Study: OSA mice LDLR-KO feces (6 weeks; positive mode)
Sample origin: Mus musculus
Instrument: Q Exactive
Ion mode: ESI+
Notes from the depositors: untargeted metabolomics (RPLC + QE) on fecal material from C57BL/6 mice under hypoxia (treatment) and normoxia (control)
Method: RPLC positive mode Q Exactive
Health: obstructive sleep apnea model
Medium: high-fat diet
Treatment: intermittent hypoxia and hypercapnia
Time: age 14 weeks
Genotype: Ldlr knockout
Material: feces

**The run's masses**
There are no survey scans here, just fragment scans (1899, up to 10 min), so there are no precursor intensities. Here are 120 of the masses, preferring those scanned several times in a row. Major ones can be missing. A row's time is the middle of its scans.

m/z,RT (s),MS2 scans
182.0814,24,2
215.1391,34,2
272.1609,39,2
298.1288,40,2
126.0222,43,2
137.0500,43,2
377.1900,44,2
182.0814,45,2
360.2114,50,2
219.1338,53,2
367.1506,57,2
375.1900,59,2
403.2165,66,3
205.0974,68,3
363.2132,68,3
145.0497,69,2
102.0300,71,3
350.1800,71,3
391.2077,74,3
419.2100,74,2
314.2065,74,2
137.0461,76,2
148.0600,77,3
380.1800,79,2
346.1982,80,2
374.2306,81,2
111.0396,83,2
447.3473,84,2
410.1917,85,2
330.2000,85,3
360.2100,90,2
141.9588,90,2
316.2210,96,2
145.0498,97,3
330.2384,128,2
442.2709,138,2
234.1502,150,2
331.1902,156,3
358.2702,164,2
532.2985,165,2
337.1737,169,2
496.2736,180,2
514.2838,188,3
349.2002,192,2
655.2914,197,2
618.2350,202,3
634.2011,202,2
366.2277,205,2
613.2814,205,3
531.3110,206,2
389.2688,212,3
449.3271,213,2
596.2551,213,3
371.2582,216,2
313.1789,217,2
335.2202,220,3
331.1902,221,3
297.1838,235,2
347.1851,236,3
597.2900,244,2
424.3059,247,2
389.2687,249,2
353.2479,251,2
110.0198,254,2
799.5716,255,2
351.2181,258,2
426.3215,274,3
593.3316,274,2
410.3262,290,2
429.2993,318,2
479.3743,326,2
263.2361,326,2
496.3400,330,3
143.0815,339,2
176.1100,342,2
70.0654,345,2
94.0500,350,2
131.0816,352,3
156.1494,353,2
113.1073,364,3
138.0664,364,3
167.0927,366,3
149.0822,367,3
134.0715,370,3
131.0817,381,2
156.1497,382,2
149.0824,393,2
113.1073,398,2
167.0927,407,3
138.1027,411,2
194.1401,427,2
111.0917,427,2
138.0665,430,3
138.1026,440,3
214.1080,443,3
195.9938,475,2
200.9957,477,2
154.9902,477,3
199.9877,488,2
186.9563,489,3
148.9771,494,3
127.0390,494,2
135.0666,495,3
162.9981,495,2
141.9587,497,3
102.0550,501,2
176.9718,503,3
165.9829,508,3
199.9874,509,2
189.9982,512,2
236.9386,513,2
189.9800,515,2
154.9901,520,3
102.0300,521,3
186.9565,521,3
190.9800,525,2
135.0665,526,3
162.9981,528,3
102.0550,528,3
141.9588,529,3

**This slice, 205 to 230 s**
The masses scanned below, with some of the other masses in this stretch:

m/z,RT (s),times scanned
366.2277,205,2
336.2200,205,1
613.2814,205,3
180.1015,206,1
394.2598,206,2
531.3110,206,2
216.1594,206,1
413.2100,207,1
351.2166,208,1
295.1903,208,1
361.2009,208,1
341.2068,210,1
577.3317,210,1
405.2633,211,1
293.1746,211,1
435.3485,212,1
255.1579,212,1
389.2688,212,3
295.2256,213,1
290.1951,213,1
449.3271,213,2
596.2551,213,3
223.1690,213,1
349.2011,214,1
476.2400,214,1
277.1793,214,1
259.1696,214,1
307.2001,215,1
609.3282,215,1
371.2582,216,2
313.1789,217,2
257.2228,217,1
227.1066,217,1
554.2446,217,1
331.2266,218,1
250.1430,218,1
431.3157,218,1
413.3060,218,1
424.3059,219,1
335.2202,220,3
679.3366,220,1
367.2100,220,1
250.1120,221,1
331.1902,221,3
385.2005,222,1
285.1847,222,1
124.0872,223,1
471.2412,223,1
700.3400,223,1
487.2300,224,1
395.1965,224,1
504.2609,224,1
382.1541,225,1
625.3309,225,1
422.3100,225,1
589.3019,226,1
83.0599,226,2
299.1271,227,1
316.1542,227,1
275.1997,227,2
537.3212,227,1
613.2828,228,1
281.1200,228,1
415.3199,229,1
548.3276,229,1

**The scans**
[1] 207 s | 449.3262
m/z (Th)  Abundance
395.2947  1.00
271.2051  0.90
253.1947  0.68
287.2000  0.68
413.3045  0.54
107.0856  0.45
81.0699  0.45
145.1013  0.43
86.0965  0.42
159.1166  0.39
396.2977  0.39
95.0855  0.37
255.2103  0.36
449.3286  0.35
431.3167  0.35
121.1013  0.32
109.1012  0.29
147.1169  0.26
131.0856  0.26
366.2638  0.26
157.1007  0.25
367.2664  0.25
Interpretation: Mass differences fit H2O to 431.3167, 2 H2O to 413.3045, 3 H2O to 395.2947. Fragments with one fitting formula: 159.1166 C12H15+, 157.1007 C12H13+, 147.1169 C11H15+, 145.1013 C11H13+, 131.0856 C10H11+, 121.1013 C9H13+, 109.1012 C8H13+, 107.0856 C8H11+, 95.0855 C7H11+, 86.0965 C5H12N+, 81.0699 C6H9+.

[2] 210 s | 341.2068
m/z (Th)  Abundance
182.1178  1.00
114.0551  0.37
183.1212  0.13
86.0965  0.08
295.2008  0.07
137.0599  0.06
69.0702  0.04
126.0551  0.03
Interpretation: Likely formula C17H28N2O5 ([M+H]+, ion C17H29N2O5+). A better scan would help confirm this. Confidence 0.84.
Peak formulas, by exact mass:
295.2008 = C16H27N2O3+ (CH2O2 lost)
182.1178 = C10H16NO2+
137.0599 = C8H9O2+
114.0551 = C5H8NO2+
86.0965 = C5H12N+
69.0702 = C5H9+

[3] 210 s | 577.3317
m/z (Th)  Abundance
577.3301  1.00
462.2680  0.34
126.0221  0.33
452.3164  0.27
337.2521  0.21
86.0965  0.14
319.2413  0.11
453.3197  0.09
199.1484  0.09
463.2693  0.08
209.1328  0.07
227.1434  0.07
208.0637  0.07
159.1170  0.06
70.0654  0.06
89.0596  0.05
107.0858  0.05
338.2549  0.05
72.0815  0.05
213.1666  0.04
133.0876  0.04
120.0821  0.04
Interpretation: Tentative composition C31H49N2O6S+. Confidence 0.76. Likely class: Steroids and steroid derivatives.
Peak formulas, by exact mass:
577.3301 = precursor
462.2680 = C26H40NO4S+
227.1434 = C16H19O+
213.1666 = C13H25S+
208.0637 = C7H14NO4S+
199.1484 = C15H19+
159.1170 = C12H15+
126.0221 = C2H8NO3S+
107.0858 = C8H11+
86.0965 = C5H12N+
72.0815 = C4H10N+
70.0654 = C4H8N+

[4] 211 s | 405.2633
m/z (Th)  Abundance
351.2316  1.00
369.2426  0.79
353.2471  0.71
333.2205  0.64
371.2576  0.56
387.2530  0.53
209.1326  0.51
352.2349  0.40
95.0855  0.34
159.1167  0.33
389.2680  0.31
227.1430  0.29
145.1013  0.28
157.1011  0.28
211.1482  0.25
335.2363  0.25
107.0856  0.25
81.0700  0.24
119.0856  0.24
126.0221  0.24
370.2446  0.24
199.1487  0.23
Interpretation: Mass differences fit H2O to 387.2530, 2 H2O to 369.2426, 3 H2O to 351.2316. Fragments with one fitting formula: 159.1167 C12H15+, 157.1011 C12H13+, 145.1013 C11H13+, 119.0856 C9H11+, 107.0856 C8H11+, 95.0855 C7H11+, 81.0700 C6H9+.

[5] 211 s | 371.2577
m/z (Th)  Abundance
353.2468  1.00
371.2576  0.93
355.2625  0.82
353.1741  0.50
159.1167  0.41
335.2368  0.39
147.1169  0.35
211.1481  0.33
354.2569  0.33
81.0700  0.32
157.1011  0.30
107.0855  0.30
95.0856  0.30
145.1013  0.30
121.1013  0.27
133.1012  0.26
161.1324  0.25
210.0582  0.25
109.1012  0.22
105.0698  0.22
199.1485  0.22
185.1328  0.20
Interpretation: Mass differences fit H2O to 353.2468, 2 H2O to 335.2368. Fragments with one fitting formula: 161.1324 C12H17+, 159.1167 C12H15+, 157.1011 C12H13+, 147.1169 C11H15+, 145.1013 C11H13+, 133.1012 C10H13+, 121.1013 C9H13+, 109.1012 C8H13+, 107.0855 C8H11+, 105.0698 C8H9+, 95.0856 C7H11+, 81.0700 C6H9+.

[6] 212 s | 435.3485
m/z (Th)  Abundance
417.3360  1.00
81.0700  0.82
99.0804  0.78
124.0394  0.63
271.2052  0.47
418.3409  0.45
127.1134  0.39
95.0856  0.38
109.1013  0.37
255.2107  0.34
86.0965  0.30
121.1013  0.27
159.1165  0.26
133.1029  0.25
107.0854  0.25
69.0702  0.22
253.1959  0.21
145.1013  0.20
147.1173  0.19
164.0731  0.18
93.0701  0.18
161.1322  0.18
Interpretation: Fragments with one fitting formula: 161.1322 C12H17+, 159.1165 C12H15+, 147.1173 C11H15+, 145.1013 C11H13+, 121.1013 C9H13+, 109.1013 C8H13+, 107.0854 C8H11+, 95.0856 C7H11+, 93.0701 C7H9+, 86.0965 C5H12N+, 81.0700 C6H9+, 69.0702 C5H9+.

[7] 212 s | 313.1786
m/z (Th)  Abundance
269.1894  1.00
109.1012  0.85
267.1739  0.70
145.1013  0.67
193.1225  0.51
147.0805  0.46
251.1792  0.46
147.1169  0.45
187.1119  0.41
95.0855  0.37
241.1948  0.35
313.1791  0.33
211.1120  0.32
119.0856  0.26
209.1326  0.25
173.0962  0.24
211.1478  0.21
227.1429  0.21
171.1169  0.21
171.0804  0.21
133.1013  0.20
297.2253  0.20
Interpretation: Mass differences fit CO2 to 269.1894, CH2O2 to 267.1739. Fragments with one fitting formula: 171.1169 C13H15+, 147.1169 C11H15+, 145.1013 C11H13+, 133.1013 C10H13+, 119.0856 C9H11+, 109.1012 C8H13+, 95.0855 C7H11+.

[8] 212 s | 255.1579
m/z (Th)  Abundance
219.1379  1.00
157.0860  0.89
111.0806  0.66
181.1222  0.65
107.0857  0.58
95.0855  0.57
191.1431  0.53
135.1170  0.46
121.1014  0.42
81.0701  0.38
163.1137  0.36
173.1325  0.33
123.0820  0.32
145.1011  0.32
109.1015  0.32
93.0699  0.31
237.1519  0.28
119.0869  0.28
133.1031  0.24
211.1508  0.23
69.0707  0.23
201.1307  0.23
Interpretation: Likely formula C14H22O4 ([M+H]+, ion C14H23O4+). Confidence 0.84.
Peak formulas, by exact mass:
219.1379 = C14H19O2+ (2 H2O lost)
191.1431 = C13H19O+ (CH2O2 + H2O lost)
181.1222 = C11H17O2+ (C3H6O2 lost)
173.1325 = C13H17+
157.0860 = C8H13O3+ (C6H10O lost)
145.1011 = C11H13+
135.1170 = C10H15+
121.1014 = C9H13+
111.0806 = C7H11O+
109.1015 = C8H13+
107.0857 = C8H11+
95.0855 = C7H11+
93.0699 = C7H9+
81.0701 = C6H9+
69.0707 = C5H9+

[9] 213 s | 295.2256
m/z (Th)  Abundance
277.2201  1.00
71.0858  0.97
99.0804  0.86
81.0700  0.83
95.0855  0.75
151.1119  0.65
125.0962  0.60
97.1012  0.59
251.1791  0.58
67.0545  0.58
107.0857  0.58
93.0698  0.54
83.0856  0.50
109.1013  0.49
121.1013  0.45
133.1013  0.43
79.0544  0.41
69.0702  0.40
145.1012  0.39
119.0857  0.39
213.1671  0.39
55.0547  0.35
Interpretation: Composition C18H31O3+; not identified further. Confidence 1.00.
Peak formulas, by exact mass:
151.1119 = C10H15O+
145.1012 = C11H13+
133.1013 = C10H13+
125.0962 = C8H13O+
121.1013 = C9H13+
119.0857 = C9H11+
109.1013 = C8H13+
107.0857 = C8H11+
99.0804 = C6H11O+
97.1012 = C7H13+
95.0855 = C7H11+
93.0698 = C7H9+
83.0856 = C6H11+
81.0700 = C6H9+
79.0544 = C6H7+
71.0858 = C5H11+
69.0702 = C5H9+
67.0545 = C5H7+
55.0547 = C4H7+

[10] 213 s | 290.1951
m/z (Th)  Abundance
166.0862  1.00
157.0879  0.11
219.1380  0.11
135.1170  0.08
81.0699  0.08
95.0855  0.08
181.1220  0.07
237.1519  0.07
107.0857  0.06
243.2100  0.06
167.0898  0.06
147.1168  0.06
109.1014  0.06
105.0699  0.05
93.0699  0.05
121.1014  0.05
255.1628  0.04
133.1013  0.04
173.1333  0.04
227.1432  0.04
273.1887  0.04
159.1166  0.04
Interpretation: Likely formula C14H24O5 ([M+NH4]+, ion C14H28NO5+). Much of the strong signal is not assigned to this ion.

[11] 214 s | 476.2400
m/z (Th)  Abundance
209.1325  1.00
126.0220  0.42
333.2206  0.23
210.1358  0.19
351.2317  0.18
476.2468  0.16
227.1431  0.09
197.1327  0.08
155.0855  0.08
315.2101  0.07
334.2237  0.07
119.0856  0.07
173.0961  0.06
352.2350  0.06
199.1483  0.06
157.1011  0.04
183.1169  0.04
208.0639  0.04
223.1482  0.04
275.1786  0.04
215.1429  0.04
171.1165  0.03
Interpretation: Fragments with one fitting formula: 155.0855 C12H11+, 119.0856 C9H11+.

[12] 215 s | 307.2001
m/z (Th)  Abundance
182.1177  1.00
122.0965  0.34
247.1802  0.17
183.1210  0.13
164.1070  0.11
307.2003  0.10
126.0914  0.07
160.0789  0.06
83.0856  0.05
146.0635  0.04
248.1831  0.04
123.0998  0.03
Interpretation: Tentative composition C17H27N2O3+. Confidence 0.51.
Peak formulas, by exact mass:
307.2003 = precursor
247.1802 = C15H23N2O+ (C2H4O2 lost)
182.1177 = C10H16NO2+
164.1070 = C10H14NO+
126.0914 = C7H12NO+
122.0965 = C8H12N+
83.0856 = C6H11+

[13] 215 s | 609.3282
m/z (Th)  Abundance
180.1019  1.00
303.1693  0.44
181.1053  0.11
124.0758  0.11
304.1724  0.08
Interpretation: Tentative composition C33H45N4O7+. Confidence 0.87. Likely class: Tetrapyrroles and derivatives.
Peak formulas, by exact mass:
303.1693 = C17H23N2O3+
180.1019 = C10H14NO2+
124.0758 = C7H10NO+

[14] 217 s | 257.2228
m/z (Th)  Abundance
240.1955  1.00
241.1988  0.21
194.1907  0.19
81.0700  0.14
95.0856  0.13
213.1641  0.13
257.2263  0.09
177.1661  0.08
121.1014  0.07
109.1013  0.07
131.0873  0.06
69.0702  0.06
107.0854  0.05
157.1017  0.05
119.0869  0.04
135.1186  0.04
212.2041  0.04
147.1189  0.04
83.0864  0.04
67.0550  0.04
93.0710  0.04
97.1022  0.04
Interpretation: Likely formula C14H28N2O2 ([M+H]+, ion C14H29N2O2+). Confidence 0.76. Likely class: Fatty Acyls.
Candidates, with the chance of each:
44% tetradecanediamide, NC(=O)CCCCCCCCCCCCC(N)=O as [M+H]+
7% 13-cyanotridecanoic acid, N#CCCCCCCCCCCCCC(=O)O as [M+NH4]+
49% none of these
Peak formulas, by exact mass:
240.1955 = C14H26NO2+ (NH3 lost)
194.1907 = C13H24N+ (CH5NO2 lost)
121.1014 = C9H13+
109.1013 = C8H13+
107.0854 = C8H11+
95.0856 = C7H11+
81.0700 = C6H9+
69.0702 = C5H9+

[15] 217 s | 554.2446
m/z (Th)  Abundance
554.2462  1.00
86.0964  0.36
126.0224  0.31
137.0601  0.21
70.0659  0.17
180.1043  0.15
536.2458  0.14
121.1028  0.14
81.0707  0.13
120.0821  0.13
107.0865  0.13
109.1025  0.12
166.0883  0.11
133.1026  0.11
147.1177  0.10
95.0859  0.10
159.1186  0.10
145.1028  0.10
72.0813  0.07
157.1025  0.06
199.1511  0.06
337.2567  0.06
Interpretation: Fragments with one fitting formula: 147.1177 C11H15+, 107.0865 C8H11+, 95.0859 C7H11+, 86.0964 C5H12N+, 81.0707 C6H9+, 72.0813 C4H10N+, 70.0659 C4H8N+.

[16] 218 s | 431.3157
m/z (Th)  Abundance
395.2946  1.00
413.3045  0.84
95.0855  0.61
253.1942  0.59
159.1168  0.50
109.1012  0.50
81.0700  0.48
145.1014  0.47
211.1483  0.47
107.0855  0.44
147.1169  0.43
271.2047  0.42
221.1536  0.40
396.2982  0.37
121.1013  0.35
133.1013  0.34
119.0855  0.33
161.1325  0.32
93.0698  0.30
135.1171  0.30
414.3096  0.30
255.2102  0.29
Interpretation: Mass differences fit H2O to 413.3045, 2 H2O to 395.2946. Fragments with one fitting formula: 161.1325 C12H17+, 159.1168 C12H15+, 147.1169 C11H15+, 145.1014 C11H13+, 135.1171 C10H15+, 133.1013 C10H13+, 121.1013 C9H13+, 119.0855 C9H11+, 109.1012 C8H13+, 107.0855 C8H11+, 95.0855 C7H11+, 93.0698 C7H9+, 81.0700 C6H9+.

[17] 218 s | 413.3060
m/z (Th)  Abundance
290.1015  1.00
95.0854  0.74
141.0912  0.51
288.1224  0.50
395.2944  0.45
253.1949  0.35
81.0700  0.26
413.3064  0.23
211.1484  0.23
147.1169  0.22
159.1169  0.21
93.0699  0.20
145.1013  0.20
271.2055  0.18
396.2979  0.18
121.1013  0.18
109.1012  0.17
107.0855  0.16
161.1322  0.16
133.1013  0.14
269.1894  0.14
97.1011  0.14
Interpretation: Composition C27H41O3+; not identified further. Confidence 1.00. Likely class: Steroids and steroid derivatives.
Peak formulas, by exact mass:
413.3064 = precursor
395.2944 = C27H39O2+ (H2O lost)
271.2055 = C19H27O+
269.1894 = C19H25O+
253.1949 = C19H25+
211.1484 = C16H19+
161.1322 = C12H17+
159.1169 = C12H15+
147.1169 = C11H15+
145.1013 = C11H13+
141.0912 = C8H13O2+
133.1013 = C10H13+
121.1013 = C9H13+
109.1012 = C8H13+
107.0855 = C8H11+
97.1011 = C7H13+
95.0854 = C7H11+
93.0699 = C7H9+
81.0700 = C6H9+

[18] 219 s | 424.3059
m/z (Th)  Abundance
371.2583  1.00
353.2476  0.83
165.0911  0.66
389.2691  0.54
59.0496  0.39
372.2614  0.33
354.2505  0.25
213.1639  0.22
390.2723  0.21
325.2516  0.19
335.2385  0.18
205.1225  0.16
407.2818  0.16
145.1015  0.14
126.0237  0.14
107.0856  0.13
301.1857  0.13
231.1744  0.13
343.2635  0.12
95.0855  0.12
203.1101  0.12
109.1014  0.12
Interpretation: [M+NH4]+ of C24H38O5; probably 3-alpha-7-beta-12-keto, CC(CCC(=O)O)C1CCC2C3C(O)CC4CC(O)CCC4(C)C3CC(=O)C12C or a near isomer. Confidence 0.79.
Candidates for C24H38O5 [M+NH4]+, with the chance of each:
40% 3-alpha-7-beta-12-keto, CC(CCC(=O)O)C1CCC2C3C(O)CC4CC(O)CCC4(C)C3CC(=O)C12C
10% 3alpha,12beta-Dihydroxy-11-oxo-5beta-cholan-24-oic Acid, CC(CCC(=O)O)C1CCC2C3CCC4CC(O)CCC4(C)C3C(=O)C(O)C12C
4% CC(CCC(=O)O)C1CCC2C3OC(=O)CC4CC(O)CCC4(C)C3CCC12C
46% none of these
Peak formulas, by exact mass:
407.2818 = C24H39O5+ (NH3 lost)
389.2691 = C24H37O4+ (H2O + NH3 lost)
371.2583 = C24H35O3+ (2 H2O + NH3 lost)
353.2476 = C24H33O2+
343.2635 = C23H35O2+
335.2385 = C24H31O+
325.2516 = C23H33O+
231.1744 = C16H23O+
213.1639 = C16H21+
205.1225 = C13H17O2+
165.0911 = C10H13O2+
145.1015 = C11H13+
109.1014 = C8H13+
107.0856 = C8H11+
95.0855 = C7H11+
59.0496 = C3H7O+

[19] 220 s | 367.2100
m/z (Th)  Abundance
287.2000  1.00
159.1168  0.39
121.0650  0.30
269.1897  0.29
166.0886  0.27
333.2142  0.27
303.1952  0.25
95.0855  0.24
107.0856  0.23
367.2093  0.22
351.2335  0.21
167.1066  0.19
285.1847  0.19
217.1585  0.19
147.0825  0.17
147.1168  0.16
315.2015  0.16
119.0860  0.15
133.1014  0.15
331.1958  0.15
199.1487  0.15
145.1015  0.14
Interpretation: Likely formula C20H30O6 ([M+H]+, ion C20H31O6+). Confidence 0.78.
Peak formulas, by exact mass:
367.2093 = precursor
303.1952 = C19H27O3+ (CH2O2 + H2O lost)
287.2000 = C19H27O2+ (CH4O4 lost)
285.1847 = C19H25O2+
269.1897 = C19H25O+
217.1585 = C15H21O+
199.1487 = C15H19+
167.1066 = C10H15O2+
159.1168 = C12H15+
147.1168 = C11H15+
145.1015 = C11H13+
133.1014 = C10H13+
121.0650 = C8H9O+
119.0860 = C9H11+
107.0856 = C8H11+
95.0855 = C7H11+

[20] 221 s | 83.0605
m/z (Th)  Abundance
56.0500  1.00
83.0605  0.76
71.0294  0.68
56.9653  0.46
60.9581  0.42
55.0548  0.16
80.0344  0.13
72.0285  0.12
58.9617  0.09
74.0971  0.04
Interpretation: Composition C4H7N2+; not identified further. A better scan would help confirm this.

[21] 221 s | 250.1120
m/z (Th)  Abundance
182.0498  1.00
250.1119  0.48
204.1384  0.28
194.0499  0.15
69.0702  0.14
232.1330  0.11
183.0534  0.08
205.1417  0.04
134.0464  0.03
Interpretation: [M+H]+ of C11H15N5S; best candidate, uncertain: N-(3-methylbut-2-enyl)-2-methylsulfanyl-7H-purin-6-amine, CSc1nc(NCC=C(C)C)c2[nH]cnc2n1. Confidence 0.69.
Candidates for C11H15N5S [M+H]+, with the chance of each:
69% N-(3-methylbut-2-enyl)-2-methylsulfanyl-7H-purin-6-amine, CSc1nc(NCC=C(C)C)c2[nH]cnc2n1
31% none of these
Peak formulas, by exact mass:
250.1119 = precursor
204.1384 = C11H16N4+•
194.0499 = C7H8N5S+ (C4H8 lost)
182.0498 = C6H8N5S+ (C5H8 lost)
69.0702 = C5H9+

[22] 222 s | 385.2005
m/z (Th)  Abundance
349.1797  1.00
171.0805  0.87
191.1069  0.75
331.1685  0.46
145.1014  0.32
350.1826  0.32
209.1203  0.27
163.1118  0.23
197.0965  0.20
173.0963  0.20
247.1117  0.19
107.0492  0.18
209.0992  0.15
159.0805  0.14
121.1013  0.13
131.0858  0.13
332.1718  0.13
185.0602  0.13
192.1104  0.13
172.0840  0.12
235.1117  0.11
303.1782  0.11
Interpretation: Tentative composition C23H29O5+. Confidence 0.90.
Peak formulas, by exact mass:
349.1797 = C23H25O3+ (2 H2O lost)
331.1685 = C23H23O2+ (3 H2O lost)
235.1117 = C17H15O+
197.0965 = C14H13O+
191.1069 = C12H15O2+
185.0602 = C12H9O2+
173.0963 = C12H13O+
171.0805 = C12H11O+
163.1118 = C11H15O+
159.0805 = C11H11O+
145.1014 = C11H13+
131.0858 = C10H11+
121.1013 = C9H13+
107.0492 = C7H7O+

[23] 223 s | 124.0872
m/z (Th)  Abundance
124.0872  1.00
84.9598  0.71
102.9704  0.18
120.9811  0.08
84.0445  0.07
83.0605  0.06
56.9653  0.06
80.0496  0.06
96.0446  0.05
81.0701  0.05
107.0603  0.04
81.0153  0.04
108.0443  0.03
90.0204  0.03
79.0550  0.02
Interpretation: Tentative composition C6H10N3+.

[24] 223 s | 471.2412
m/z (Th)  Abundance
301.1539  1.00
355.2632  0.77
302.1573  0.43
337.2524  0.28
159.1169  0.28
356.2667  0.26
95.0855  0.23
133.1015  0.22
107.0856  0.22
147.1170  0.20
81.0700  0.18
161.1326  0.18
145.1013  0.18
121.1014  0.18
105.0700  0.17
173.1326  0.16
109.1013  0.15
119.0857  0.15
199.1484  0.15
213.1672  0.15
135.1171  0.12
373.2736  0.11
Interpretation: Tentative composition C24H39O7S+. Confidence 0.74.
Peak formulas, by exact mass:
373.2736 = C24H37O3+ (H2O4S lost)
213.1672 = C13H25S+
199.1484 = C15H19+
173.1326 = C13H17+
161.1326 = C12H17+
159.1169 = C12H15+
147.1170 = C11H15+
145.1013 = C11H13+
135.1171 = C10H15+
133.1015 = C10H13+
121.1014 = C9H13+
119.0857 = C9H11+
109.1013 = C8H13+
107.0856 = C8H11+
105.0700 = C8H9+
95.0855 = C7H11+
81.0700 = C6H9+

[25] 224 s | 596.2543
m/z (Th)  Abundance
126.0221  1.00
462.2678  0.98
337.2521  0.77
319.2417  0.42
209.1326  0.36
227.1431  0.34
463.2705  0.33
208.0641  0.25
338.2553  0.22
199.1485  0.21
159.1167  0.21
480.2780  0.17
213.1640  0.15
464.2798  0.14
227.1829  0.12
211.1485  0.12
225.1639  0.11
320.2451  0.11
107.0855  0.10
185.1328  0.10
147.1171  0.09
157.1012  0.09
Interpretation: Tentatively 3-Sulfocholyltaurine, CC(CCC(=O)NCCS(=O)(=O)O)C1CCC2C3C(O)CC4CC(OS(=O)(=O)O)CCC4(C)C3CC(O)C12C or a related isomer (C26H45NO10S2, [M+H]+). Confidence 0.52. Likely class: Steroids and steroid derivatives.
Candidates for C26H45NO10S2 [M+H]+, with the chance of each:
40% 3-Sulfocholyltaurine, CC(CCC(=O)NCCS(=O)(=O)O)C1CCC2C3C(O)CC4CC(OS(=O)(=O)O)CCC4(C)C3CC(O)C12C
13% CC(CCC(=O)NCCS(=O)(=O)O)C1CCC2C3C(OS(=O)(=O)O)CC4CC(O)CCC4(C)C3CC(O)C12C
6% CC(CCC(=O)NCCS(=O)(=O)O)C1CCC2C3C(OS(=O)(=O)O)C(O)C4CC(O)CCC4(C)C3CCC12C
41% none of these
Peak formulas, by exact mass:
337.2521 = C24H33O+
319.2417 = C24H31+
227.1829 = C14H27S+
227.1431 = C16H19O+
225.1639 = C17H21+
213.1640 = C16H21+
211.1485 = C16H19+
209.1326 = C16H17+
208.0641 = C7H14NO4S+
199.1485 = C15H19+
185.1328 = C14H17+
159.1167 = C12H15+
157.1012 = C12H13+
147.1171 = C11H15+
126.0221 = C2H8NO3S+
107.0855 = C8H11+

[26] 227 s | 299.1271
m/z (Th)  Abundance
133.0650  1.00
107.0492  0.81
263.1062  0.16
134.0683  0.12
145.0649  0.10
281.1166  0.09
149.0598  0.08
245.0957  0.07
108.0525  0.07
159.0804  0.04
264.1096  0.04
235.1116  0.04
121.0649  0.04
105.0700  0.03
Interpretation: [M+H]+, C18H18O4, O=C1OCC(Cc2cccc(O)c2)C1Cc1cccc(O)c1, Enterolactone [level 2].
Peak formulas, by exact mass:
281.1166 = C18H17O3+ (H2O lost)
263.1062 = C18H15O2+ (2 H2O lost)
245.0957 = C18H13O+ (3 H2O lost)
235.1116 = C17H15O+ (CH2O2 + H2O lost)
159.0804 = C11H11O+
149.0598 = C9H9O2+
145.0649 = C10H9O+
133.0650 = C9H9O+
121.0649 = C8H9O+
107.0492 = C7H7O+ (piece *Cc1cccc(O)c1)
105.0700 = C8H9+

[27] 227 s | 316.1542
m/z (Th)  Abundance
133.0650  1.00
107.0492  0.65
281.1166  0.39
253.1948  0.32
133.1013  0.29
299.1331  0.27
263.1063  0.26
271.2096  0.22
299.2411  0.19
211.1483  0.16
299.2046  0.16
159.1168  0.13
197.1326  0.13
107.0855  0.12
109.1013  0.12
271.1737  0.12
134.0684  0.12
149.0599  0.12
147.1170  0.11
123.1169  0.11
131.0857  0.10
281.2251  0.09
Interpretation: Appears at about the same time as scan 26, and the two masses fit one molecule, C18H18O4, as [M+H]+ there and [M+NH4]+ here. [M+NH4]+ of C18H18O4; best candidate, uncertain: Enterolactone, O=C1OCC(Cc2cccc(O)c2)C1Cc1cccc(O)c1. Confidence 0.58.
Candidates for C18H18O4 [M+NH4]+, with the chance of each:
58% Enterolactone, O=C1OCC(Cc2cccc(O)c2)C1Cc1cccc(O)c1
9% 4,4-bis[(3-hydroxyphenyl)methyl]oxolan-2-one, O=C1CC(Cc2cccc(O)c2)(Cc2cccc(O)c2)CO1
33% none of these
Peak formulas, by exact mass:
281.1166 = C18H17O3+ (H2O + NH3 lost)
263.1063 = C18H15O2+ (2 H2O + NH3 lost)
211.1483 = C16H19+
197.1326 = C15H17+
159.1168 = C12H15+
149.0599 = C9H9O2+
147.1170 = C11H15+
133.1013 = C10H13+
133.0650 = C9H9O+
131.0857 = C10H11+
123.1169 = C9H15+
109.1013 = C8H13+
107.0855 = C8H11+
107.0492 = C7H7O+

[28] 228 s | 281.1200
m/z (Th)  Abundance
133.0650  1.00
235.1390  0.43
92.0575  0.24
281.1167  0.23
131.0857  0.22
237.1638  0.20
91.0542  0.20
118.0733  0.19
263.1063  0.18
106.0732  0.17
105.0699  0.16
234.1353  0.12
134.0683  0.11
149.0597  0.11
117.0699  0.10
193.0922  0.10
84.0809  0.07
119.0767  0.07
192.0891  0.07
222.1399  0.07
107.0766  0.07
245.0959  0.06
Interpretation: Fragments with one fitting formula: 131.0857 C10H11+, 117.0699 C9H9+, 105.0699 C8H9+, 91.0542 C7H7+.

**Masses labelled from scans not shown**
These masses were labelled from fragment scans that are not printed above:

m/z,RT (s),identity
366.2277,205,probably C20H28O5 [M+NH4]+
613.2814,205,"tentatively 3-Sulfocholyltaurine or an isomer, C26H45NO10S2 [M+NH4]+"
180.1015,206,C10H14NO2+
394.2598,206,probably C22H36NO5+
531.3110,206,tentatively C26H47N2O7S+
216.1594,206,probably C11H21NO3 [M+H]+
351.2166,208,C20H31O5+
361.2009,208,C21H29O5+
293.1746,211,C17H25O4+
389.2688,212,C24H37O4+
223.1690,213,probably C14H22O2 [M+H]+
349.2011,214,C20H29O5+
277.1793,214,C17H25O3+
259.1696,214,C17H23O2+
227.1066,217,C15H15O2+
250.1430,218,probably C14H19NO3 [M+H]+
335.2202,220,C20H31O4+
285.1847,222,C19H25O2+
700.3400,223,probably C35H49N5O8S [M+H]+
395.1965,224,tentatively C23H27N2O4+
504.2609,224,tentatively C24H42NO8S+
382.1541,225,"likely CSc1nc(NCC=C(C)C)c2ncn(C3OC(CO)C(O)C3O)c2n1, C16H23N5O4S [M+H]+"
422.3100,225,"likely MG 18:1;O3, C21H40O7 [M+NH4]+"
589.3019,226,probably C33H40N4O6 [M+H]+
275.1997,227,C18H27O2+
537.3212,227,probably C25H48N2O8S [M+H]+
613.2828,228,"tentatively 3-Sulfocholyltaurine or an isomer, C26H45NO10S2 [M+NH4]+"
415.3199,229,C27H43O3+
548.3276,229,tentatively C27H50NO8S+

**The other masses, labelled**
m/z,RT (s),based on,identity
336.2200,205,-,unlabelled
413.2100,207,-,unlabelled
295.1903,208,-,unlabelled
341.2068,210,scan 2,probably C17H28N2O5 [M+H]+
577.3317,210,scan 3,tentatively C31H49N2O6S+
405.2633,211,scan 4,unlabelled
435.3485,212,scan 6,unlabelled
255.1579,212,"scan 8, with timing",probably [M+H-H2O]+ of the molecule that gives 290.1951 (C14H24O5)
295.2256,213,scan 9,C18H31O3+
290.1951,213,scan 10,probably C14H24O5 [M+NH4]+ (the spectrum may be mixed)
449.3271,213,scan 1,unlabelled
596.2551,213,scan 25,"tentatively 3-Sulfocholyltaurine or an isomer, C26H45NO10S2 [M+H]+"
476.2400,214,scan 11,unlabelled
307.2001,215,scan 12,tentatively C17H27N2O3+
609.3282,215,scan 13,tentatively C33H45N4O7+
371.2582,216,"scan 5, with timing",probably [M+H-2H2O]+ of the molecule that gives 424.3059 (likely 3-alpha-7-beta-12-keto or an isomer)
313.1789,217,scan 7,unlabelled
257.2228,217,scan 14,probably C14H28N2O2 [M+H]+
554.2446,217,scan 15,unlabelled
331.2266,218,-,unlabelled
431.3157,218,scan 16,unlabelled
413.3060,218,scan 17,C27H41O3+
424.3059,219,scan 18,"likely 3-alpha-7-beta-12-keto or an isomer, C24H38O5 [M+NH4]+"
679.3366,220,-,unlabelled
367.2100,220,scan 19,probably C20H30O6 [M+H]+
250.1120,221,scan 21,"tentatively N-(3-methylbut-2-enyl)-2-methylsulfanyl-7H-purin-6-amine, C11H15N5S [M+H]+"
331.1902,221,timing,probably [M+H-2H2O]+ of the molecule that gives 367.2100 (C20H30O6)
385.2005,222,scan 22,tentatively C23H29O5+
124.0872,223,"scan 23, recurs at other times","tentatively C6H10N3+ (perhaps background, or a peak's tail)"
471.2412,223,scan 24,tentatively C24H39O7S+
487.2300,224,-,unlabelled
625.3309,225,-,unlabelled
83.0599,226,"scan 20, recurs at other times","probably C4H7N2+ (perhaps background, or a peak's tail)"
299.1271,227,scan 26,"putatively Enterolactone, C18H18O4 [M+H]+"
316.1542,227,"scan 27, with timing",probably [M+NH4]+ of the molecule that gives 299.1271 (putatively Enterolactone)
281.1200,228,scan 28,unlabelled

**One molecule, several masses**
- At 213 s, 2 masses probably come from one molecule, C14H24O5: 290.1951 [M+NH4]+ and 255.1579 [M+H-H2O]+.
- At 219 s, 2 masses probably come from one molecule, likely 3-alpha-7-beta-12-keto or an isomer (C24H38O5): 424.3059 [M+NH4]+ and 371.2582 [M+H-2H2O]+.
- At 220 s, 2 masses probably come from one molecule, C20H30O6: 367.2100 [M+H]+ and 331.1902 [M+H-2H2O]+.
- At 227 s, 2 masses probably come from one molecule, putatively Enterolactone (C18H18O4): 299.1271 [M+H]+ and 316.1542 [M+NH4]+.